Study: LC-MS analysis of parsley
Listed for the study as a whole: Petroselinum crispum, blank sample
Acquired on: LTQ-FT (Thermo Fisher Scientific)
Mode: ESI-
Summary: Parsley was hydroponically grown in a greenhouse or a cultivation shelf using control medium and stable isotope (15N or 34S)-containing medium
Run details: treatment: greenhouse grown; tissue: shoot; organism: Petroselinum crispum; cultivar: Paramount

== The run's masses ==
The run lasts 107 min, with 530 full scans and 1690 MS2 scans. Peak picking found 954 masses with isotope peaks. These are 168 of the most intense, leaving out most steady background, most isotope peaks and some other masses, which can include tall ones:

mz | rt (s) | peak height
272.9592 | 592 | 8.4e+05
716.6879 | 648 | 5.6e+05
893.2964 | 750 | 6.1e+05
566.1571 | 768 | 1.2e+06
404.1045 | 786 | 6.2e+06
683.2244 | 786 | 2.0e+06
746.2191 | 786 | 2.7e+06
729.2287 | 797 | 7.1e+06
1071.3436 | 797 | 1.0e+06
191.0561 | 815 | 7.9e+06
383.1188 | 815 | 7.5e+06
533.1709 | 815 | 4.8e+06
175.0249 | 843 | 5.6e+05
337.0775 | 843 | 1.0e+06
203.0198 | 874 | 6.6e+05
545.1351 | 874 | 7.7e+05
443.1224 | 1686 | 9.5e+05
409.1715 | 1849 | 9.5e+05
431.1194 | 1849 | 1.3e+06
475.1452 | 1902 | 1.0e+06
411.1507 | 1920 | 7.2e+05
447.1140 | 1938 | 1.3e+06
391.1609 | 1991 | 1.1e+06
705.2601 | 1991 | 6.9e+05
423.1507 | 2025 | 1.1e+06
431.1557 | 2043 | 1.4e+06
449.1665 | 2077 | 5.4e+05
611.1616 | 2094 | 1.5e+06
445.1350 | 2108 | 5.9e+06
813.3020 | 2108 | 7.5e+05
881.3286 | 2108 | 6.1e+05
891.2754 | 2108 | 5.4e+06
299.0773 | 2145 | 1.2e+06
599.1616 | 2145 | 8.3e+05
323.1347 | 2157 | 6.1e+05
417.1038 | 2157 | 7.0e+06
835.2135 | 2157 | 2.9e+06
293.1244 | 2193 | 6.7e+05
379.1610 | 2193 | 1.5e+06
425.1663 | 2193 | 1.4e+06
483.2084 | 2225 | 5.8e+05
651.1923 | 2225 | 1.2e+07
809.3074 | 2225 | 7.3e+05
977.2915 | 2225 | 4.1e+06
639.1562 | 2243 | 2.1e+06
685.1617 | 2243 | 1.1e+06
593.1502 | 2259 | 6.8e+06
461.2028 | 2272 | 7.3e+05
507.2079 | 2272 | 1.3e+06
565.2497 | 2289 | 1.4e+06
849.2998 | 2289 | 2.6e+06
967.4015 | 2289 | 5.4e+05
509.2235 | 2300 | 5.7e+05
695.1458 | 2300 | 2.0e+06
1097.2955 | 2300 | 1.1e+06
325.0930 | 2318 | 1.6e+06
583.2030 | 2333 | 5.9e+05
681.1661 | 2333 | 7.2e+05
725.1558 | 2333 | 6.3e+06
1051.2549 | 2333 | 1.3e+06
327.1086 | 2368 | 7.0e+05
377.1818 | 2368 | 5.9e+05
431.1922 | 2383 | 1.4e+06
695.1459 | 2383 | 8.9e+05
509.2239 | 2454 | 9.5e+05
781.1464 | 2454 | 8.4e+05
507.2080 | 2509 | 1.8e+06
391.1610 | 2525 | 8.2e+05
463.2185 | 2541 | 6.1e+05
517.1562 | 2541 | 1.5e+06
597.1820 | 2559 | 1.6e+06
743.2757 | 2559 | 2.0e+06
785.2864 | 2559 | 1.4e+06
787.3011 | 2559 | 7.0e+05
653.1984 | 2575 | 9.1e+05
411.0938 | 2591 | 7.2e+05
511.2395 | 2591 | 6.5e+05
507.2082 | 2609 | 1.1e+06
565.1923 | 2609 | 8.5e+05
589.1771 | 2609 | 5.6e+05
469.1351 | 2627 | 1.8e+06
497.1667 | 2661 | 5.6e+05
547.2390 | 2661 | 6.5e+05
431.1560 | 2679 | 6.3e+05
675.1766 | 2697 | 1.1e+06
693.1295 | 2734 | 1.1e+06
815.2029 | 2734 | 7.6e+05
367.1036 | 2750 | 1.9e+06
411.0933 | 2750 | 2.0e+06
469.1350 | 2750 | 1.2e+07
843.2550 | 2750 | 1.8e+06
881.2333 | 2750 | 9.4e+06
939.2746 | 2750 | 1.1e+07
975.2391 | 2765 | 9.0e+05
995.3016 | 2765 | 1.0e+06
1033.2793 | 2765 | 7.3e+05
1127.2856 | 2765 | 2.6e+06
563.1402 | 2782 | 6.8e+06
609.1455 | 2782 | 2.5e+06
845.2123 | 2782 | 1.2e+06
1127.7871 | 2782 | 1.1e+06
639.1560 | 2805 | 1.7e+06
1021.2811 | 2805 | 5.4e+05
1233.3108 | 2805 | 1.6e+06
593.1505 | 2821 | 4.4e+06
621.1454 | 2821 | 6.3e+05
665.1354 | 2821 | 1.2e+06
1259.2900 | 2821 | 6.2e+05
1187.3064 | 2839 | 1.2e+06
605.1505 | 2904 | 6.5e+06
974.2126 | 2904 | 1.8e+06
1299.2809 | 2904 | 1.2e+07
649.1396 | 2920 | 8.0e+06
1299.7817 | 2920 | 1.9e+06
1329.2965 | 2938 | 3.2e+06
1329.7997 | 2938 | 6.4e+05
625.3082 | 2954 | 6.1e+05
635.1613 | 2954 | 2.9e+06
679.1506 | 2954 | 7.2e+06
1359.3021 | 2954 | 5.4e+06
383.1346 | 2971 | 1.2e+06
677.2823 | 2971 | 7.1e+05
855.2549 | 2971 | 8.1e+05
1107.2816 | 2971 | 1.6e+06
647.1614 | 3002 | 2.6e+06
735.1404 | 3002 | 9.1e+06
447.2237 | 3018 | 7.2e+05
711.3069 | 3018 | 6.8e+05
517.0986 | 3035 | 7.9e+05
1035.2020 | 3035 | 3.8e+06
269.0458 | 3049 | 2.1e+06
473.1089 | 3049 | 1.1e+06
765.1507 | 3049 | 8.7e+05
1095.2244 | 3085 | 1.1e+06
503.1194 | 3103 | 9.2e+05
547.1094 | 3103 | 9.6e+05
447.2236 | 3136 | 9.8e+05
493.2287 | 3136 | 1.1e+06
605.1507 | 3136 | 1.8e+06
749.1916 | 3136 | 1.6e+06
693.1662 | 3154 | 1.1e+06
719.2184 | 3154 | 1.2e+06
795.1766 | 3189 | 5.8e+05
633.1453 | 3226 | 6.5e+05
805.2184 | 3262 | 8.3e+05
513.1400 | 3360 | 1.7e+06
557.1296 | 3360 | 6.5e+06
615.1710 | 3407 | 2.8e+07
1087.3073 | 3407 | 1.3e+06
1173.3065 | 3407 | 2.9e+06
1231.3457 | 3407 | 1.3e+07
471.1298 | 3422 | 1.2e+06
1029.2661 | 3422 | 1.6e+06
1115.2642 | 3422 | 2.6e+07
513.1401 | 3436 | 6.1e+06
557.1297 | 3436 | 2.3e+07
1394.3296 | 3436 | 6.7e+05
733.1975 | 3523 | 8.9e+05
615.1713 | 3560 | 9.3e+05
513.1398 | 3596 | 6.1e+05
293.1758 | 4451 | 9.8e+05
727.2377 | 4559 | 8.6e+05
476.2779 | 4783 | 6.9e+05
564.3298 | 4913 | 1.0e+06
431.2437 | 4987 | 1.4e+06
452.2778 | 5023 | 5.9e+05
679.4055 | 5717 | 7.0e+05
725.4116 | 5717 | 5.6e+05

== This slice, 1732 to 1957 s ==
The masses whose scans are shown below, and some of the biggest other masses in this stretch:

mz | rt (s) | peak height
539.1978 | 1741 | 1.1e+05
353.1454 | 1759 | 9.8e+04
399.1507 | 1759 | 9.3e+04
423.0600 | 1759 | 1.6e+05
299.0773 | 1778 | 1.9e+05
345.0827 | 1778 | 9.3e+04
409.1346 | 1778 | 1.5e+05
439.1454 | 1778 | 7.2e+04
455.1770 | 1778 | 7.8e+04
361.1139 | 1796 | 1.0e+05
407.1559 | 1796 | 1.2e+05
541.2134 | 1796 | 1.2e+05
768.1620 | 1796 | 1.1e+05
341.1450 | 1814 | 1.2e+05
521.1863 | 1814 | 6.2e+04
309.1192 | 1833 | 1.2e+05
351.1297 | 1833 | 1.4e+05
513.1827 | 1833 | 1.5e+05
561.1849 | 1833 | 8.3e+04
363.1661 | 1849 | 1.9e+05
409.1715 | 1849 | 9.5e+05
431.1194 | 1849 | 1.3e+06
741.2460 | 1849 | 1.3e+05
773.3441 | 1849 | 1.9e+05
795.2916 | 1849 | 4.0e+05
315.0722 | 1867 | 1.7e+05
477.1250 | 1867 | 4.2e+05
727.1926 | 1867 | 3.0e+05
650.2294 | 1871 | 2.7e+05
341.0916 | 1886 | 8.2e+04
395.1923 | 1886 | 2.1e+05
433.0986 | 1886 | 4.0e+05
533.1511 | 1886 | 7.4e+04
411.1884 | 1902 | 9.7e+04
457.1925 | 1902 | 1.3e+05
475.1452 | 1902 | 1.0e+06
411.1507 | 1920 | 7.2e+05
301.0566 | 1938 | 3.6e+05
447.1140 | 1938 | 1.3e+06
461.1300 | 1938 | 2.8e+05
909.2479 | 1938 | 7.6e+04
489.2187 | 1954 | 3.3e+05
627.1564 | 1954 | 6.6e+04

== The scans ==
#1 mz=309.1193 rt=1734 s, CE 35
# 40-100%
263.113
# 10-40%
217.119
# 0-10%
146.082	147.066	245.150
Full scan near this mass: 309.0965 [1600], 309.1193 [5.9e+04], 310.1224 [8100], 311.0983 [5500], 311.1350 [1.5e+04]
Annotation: Neutral losses: CH2O2 to 263.113. Ranked ion formulas (unconfirmed): C12H21O9-, score 0.51. If C12H21O9-: fragments: 263.113 C11H19O7-, 147.066 C6H11O4-. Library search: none.

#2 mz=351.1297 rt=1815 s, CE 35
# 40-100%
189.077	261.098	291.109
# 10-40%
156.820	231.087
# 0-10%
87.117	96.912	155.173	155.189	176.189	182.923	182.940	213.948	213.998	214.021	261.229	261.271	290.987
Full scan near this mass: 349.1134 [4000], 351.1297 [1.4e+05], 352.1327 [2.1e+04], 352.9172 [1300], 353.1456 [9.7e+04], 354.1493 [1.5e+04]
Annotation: Ion formula C14H23O10-; adduct and structure open. This scan alone may not settle the call. Estimated probability 0.96.
Fragment ions: 291.109 C12H19O8- | 261.098 C11H17O7- | 231.087 C10H15O6- | 189.077 C8H13O5-

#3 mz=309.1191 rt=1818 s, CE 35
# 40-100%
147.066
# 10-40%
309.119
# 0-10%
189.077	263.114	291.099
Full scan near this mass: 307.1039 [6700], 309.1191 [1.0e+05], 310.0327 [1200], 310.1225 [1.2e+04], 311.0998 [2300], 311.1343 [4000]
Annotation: Ion formula C12H21O9-; adduct and structure open. Estimated probability 0.96.
Fragment ions: 309.119 precursor | 263.114 C11H19O7- | 189.077 C8H13O5- | 147.066 C6H11O4-

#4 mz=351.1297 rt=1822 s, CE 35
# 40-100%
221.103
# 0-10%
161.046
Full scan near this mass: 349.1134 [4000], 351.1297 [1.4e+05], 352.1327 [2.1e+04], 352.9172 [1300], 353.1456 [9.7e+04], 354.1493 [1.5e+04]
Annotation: Ion formula C14H23O10-; adduct and structure open. Estimated probability 0.98.
Fragment ions: 221.103 C9H17O6- | 161.046 C6H9O5-

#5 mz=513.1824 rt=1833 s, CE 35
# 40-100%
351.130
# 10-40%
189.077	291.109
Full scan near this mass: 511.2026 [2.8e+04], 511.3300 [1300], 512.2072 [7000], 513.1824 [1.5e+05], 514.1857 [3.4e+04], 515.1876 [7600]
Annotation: Ion formula C20H33O15-; adduct and structure open. Estimated probability 0.98.
Fragment ions: 351.130 C14H23O10- | 291.109 C12H19O8- | 189.077 C8H13O5-

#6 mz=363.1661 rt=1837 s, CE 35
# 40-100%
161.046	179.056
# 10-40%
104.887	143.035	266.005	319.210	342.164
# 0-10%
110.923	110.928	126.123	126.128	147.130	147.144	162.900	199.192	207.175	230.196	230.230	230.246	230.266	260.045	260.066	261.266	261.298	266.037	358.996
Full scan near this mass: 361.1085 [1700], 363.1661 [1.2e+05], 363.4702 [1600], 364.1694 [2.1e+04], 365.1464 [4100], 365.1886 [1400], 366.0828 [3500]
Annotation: Ion formula C16H27O9-; adduct and structure open. Estimated probability 0.94.
Fragment ions: 207.175 C14H23O- | 179.056 C6H11O6- | 161.046 C6H9O5- | 143.035 C6H7O4-

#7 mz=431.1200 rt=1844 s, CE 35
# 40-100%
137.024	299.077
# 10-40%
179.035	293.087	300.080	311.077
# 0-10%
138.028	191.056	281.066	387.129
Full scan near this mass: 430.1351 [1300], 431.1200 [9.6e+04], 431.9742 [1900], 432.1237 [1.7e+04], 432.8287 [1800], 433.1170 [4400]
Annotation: Ion formula C18H23O12-; adduct and structure open. Estimated probability 1.00.
Fragment ions: 387.129 C17H23O10- | 311.077 C14H15O8- | 299.077 C13H15O8- | 293.087 C11H17O9- | 281.066 C13H13O7- | 191.056 C7H11O6- | 179.035 C9H7O4- | 137.024 C7H5O3-

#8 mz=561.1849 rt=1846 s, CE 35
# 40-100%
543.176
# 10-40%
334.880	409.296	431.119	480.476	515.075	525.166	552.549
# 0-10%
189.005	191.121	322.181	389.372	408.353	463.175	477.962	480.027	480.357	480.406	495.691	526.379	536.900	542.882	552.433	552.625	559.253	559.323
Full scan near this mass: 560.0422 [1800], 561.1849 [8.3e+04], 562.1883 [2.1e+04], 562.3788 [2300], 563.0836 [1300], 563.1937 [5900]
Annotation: Neutral losses: H2O to 543.176, 2 H2O to 525.166. No formula scored well. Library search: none.

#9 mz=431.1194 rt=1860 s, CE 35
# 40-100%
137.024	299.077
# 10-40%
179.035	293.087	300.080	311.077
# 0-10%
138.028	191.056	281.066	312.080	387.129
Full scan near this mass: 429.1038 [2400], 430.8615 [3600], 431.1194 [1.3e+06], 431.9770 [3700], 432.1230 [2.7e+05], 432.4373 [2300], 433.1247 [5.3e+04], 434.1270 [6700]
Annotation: C18H23O12-; most likely C18H24O12 as [M-H]-. No structure assigned. Estimated probability 0.98.
Fragment ions: 387.129 C17H23O10- | 311.077 C14H15O8- | 299.077 C13H15O8- | 293.087 C11H17O9- | 281.066 C13H13O7- | 191.056 C7H11O6- | 179.035 C9H7O4- | 137.024 C7H5O3-

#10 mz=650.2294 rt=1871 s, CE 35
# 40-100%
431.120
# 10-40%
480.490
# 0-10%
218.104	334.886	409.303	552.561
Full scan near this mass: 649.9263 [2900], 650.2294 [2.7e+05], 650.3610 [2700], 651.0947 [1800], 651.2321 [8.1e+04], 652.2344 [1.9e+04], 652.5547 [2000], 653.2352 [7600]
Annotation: Ranked ion formulas (unconfirmed): C27H40NO17-, score 0.79. If right, neutral C27H41NO17, [M-H]-. If C27H40NO17-: fragment formulas: 431.120 C18H23O12-, 218.104 C9H16NO5-. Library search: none.

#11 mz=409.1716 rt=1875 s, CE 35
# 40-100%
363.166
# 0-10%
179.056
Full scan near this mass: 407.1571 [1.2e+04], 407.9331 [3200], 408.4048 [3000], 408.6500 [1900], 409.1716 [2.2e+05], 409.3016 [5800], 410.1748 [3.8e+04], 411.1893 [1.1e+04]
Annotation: Ion formula C17H29O11-; adduct and structure open. Estimated probability 0.93.
Fragment ions: 363.166 C16H27O9- | 179.056 C6H11O6-

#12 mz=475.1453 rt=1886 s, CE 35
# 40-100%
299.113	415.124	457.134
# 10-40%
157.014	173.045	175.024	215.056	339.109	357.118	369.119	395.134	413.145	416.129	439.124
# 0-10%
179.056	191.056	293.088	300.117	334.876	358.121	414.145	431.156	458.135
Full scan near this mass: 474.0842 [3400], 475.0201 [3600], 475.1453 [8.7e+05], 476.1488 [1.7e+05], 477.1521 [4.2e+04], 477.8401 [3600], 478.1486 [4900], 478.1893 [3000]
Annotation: Ion formula C20H27O13-; adduct and structure open. Estimated probability 0.99. Likely class: Organooxygen compounds.
Fragment ions: 457.134 C20H25O12- | 439.124 C20H23O11- | 431.156 C19H27O11- | 415.124 C18H23O11- | 413.145 C19H25O10- | 395.134 C19H23O9- | 369.119 C17H21O9- | 357.118 C16H21O9- | 339.109 C16H19O8- | 299.113 C14H19O7- | 293.088 C11H17O9- | 215.056 C9H11O6- | 191.056 C7H11O6- | 179.056 C6H11O6- | 175.024 C6H7O6- | 173.045 C7H9O5- | 157.014 C6H5O5-

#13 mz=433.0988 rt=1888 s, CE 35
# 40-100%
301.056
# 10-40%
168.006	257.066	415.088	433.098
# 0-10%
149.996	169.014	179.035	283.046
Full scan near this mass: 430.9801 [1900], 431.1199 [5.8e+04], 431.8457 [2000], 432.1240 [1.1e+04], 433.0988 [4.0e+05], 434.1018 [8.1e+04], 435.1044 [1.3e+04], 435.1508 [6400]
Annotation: C17H21O13-; most likely C17H22O13 as [M-H]-. No structure assigned. Estimated probability 0.99.
Fragment ions: 433.098 precursor | 415.088 C17H19O12- | 301.056 C12H13O9- | 283.046 C12H11O8- | 257.066 C11H13O7- | 179.035 C9H7O4- | 169.014 C7H5O5- | 168.006 C7H4O5-•

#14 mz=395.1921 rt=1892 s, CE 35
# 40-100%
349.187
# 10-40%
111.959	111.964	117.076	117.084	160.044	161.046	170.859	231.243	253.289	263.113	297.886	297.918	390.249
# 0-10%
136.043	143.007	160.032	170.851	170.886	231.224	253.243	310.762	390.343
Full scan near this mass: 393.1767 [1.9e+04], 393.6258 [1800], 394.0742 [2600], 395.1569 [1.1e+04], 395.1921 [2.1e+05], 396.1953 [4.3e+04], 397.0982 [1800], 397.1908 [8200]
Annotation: Tentative composition C17H31O10-. Estimated probability 0.68.
Fragment ions: 349.187 C16H29O8- | 263.113 C11H19O7- | 161.046 C6H9O5-

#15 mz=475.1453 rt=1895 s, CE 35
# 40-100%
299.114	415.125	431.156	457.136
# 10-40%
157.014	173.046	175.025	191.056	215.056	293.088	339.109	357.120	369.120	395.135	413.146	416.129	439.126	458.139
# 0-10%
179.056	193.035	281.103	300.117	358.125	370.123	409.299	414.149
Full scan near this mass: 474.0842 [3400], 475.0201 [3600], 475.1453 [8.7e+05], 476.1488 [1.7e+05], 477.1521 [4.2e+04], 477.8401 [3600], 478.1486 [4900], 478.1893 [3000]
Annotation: Ion formula C20H27O13-; adduct and structure open. Estimated probability 0.99. Likely class: Organooxygen compounds.
Fragment ions: 457.136 C20H25O12- | 439.126 C20H23O11- | 431.156 C19H27O11- | 415.125 C18H23O11- | 413.146 C19H25O10- | 395.135 C19H23O9- | 369.120 C17H21O9- | 357.120 C16H21O9- | 339.109 C16H19O8- | 299.114 C14H19O7- | 293.088 C11H17O9- | 281.103 C14H17O6- | 215.056 C9H11O6- | 193.035 C6H9O7- | 191.056 C7H11O6- | 179.056 C6H11O6- | 175.025 C6H7O6- | 173.046 C7H9O5- | 157.014 C6H5O5-

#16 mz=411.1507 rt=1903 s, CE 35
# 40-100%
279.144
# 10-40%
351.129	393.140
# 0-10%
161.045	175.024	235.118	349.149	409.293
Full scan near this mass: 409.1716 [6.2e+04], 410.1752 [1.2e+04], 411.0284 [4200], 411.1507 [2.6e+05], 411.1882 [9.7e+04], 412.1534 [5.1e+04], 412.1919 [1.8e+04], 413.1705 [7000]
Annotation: Ion formula C16H27O12-; adduct and structure open. Estimated probability 0.99.
Fragment ions: 393.140 C16H25O11- | 351.129 C14H23O10- | 349.149 C15H25O9- | 279.144 C12H23O7- | 235.118 C10H19O6- | 175.024 C6H7O6- | 161.045 C6H9O5-

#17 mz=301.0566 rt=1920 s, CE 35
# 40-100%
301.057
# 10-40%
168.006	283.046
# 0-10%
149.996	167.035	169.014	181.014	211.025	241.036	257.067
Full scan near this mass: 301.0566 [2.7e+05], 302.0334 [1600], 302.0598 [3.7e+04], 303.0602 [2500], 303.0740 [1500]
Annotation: C12H13O9-; most likely C12H14O9 as [M-H]-. No structure assigned. Estimated probability 0.99. Likely class: Organooxygen compounds.
Fragment ions: 301.057 precursor | 283.046 C12H11O8- | 257.067 C11H13O7- | 241.036 C10H9O7- | 211.025 C9H7O6- | 181.014 C8H5O5- | 169.014 C7H5O5- | 168.006 C7H4O5-• | 167.035 C8H7O4-
Possible structures for C12H14O9 [M-H]- (probability): O=C(O)c1cc(OC2OCC(O)C(O)C2O)cc(O)c1O (in silico) 9% | O=C(O)c1c(O)ccc(OC2OCC(O)C(O)C2O)c1O (in silico) 3% | other 88%

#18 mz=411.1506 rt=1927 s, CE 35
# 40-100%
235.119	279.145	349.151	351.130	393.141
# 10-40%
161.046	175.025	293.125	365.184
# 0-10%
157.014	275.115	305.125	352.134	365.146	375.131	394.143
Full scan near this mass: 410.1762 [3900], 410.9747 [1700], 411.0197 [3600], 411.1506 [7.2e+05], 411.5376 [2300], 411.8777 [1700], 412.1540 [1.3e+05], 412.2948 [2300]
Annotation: Ion formula C16H27O12-; adduct and structure open. Estimated probability 0.99.
Fragment ions: 393.141 C16H25O11- | 375.131 C16H23O10- | 365.146 C15H25O10- | 351.130 C14H23O10- | 349.151 C15H25O9- | 305.125 C13H21O8- | 293.125 C12H21O8- | 279.145 C12H23O7- | 235.119 C10H19O6- | 175.025 C6H7O6- | 161.046 C6H9O5- | 157.014 C6H5O5-

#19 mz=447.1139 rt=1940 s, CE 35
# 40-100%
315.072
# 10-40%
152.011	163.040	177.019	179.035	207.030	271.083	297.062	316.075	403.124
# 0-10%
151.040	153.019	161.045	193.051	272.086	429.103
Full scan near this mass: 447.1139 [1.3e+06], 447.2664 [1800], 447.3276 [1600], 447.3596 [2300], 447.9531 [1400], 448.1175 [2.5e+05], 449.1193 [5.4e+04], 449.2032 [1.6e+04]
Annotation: Tentatively O=C(O)c1cc(OC2OC(CO)C(O)C(O)C2OC2OCC(O)(CO)C2O)ccc1O or a related isomer (C18H24O13, [M-H]-). Estimated probability 0.51.
Fragment ions: 429.103 C18H21O12- | 403.124 C17H23O11- | 315.072 C13H15O9- | 297.062 C13H13O8- | 271.083 C12H15O7- | 207.030 C10H7O5- | 193.051 C10H9O4- | 179.035 C9H7O4- | 177.019 C9H5O4- | 163.040 C9H7O3- | 161.045 C6H9O5- | 153.019 C7H5O4- | 152.011 C7H4O4-• | 151.040 C8H7O3-
Possible structures for C18H24O13 [M-H]- (probability): O=C(O)c1cc(OC2OC(CO)C(O)C(O)C2OC2OCC(O)(CO)C2O)ccc1O 34% | other 66%

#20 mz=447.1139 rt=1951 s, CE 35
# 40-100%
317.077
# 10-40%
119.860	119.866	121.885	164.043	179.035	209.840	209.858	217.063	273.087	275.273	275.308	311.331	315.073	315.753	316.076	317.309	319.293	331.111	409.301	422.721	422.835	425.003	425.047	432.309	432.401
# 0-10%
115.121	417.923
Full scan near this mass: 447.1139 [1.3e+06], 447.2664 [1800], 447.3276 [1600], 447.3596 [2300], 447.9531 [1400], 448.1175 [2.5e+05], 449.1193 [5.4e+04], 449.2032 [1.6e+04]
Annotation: Ion formula C18H23O13-; adduct and structure open. This scan alone may not settle the call. Much of the strong signal is not assigned to this ion.

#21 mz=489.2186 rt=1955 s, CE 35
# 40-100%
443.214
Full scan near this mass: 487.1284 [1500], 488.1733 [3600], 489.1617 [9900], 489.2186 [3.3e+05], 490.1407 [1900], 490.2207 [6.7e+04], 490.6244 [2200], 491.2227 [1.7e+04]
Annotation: Ion formula C25H29N8OS-; adduct and structure open. This scan alone may not settle the call.

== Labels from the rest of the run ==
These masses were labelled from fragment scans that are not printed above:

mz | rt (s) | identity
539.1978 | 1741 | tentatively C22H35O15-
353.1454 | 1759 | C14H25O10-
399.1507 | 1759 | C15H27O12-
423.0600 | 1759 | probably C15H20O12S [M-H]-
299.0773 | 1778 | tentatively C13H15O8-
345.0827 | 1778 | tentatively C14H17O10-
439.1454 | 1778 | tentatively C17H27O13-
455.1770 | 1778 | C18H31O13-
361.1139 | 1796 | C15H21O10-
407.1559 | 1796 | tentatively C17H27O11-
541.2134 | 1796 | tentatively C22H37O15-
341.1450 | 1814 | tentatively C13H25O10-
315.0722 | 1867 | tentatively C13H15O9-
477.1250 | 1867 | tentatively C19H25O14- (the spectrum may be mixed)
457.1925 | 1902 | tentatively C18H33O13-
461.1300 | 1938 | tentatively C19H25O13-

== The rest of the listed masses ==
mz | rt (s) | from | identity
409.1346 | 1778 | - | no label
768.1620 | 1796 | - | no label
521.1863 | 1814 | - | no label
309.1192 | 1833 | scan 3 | C12H21O9-
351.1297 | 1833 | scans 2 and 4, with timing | C14H23O10-, probably an in-source fragment of the molecule that gives 513.1827 (C20H33O15-)
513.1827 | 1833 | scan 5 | C20H33O15-
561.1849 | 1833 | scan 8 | no label
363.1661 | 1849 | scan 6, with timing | C16H27O9-, probably an in-source fragment of the molecule that gives 409.1715 (C17H29O11-)
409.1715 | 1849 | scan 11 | C17H29O11-
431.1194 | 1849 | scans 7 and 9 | probably C18H24O12 [M-H]-
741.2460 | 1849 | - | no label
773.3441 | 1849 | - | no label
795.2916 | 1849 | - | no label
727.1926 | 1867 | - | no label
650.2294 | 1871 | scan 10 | no label
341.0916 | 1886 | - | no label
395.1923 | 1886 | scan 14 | tentatively C17H31O10-
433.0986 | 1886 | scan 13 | probably C17H22O13 [M-H]-
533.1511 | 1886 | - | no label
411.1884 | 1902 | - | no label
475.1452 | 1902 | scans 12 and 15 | C20H27O13-
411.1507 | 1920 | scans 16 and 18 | C16H27O12-
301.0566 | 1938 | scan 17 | probably C12H14O9 [M-H]-
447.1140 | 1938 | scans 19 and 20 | tentatively O=C(O)c1cc(OC2OC(CO)C(O)C(O)C2OC2OCC(O)(CO)C2O)ccc1O or an isomer, C18H24O13 [M-H]-
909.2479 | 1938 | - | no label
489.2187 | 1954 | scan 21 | probably C25H29N8OS-
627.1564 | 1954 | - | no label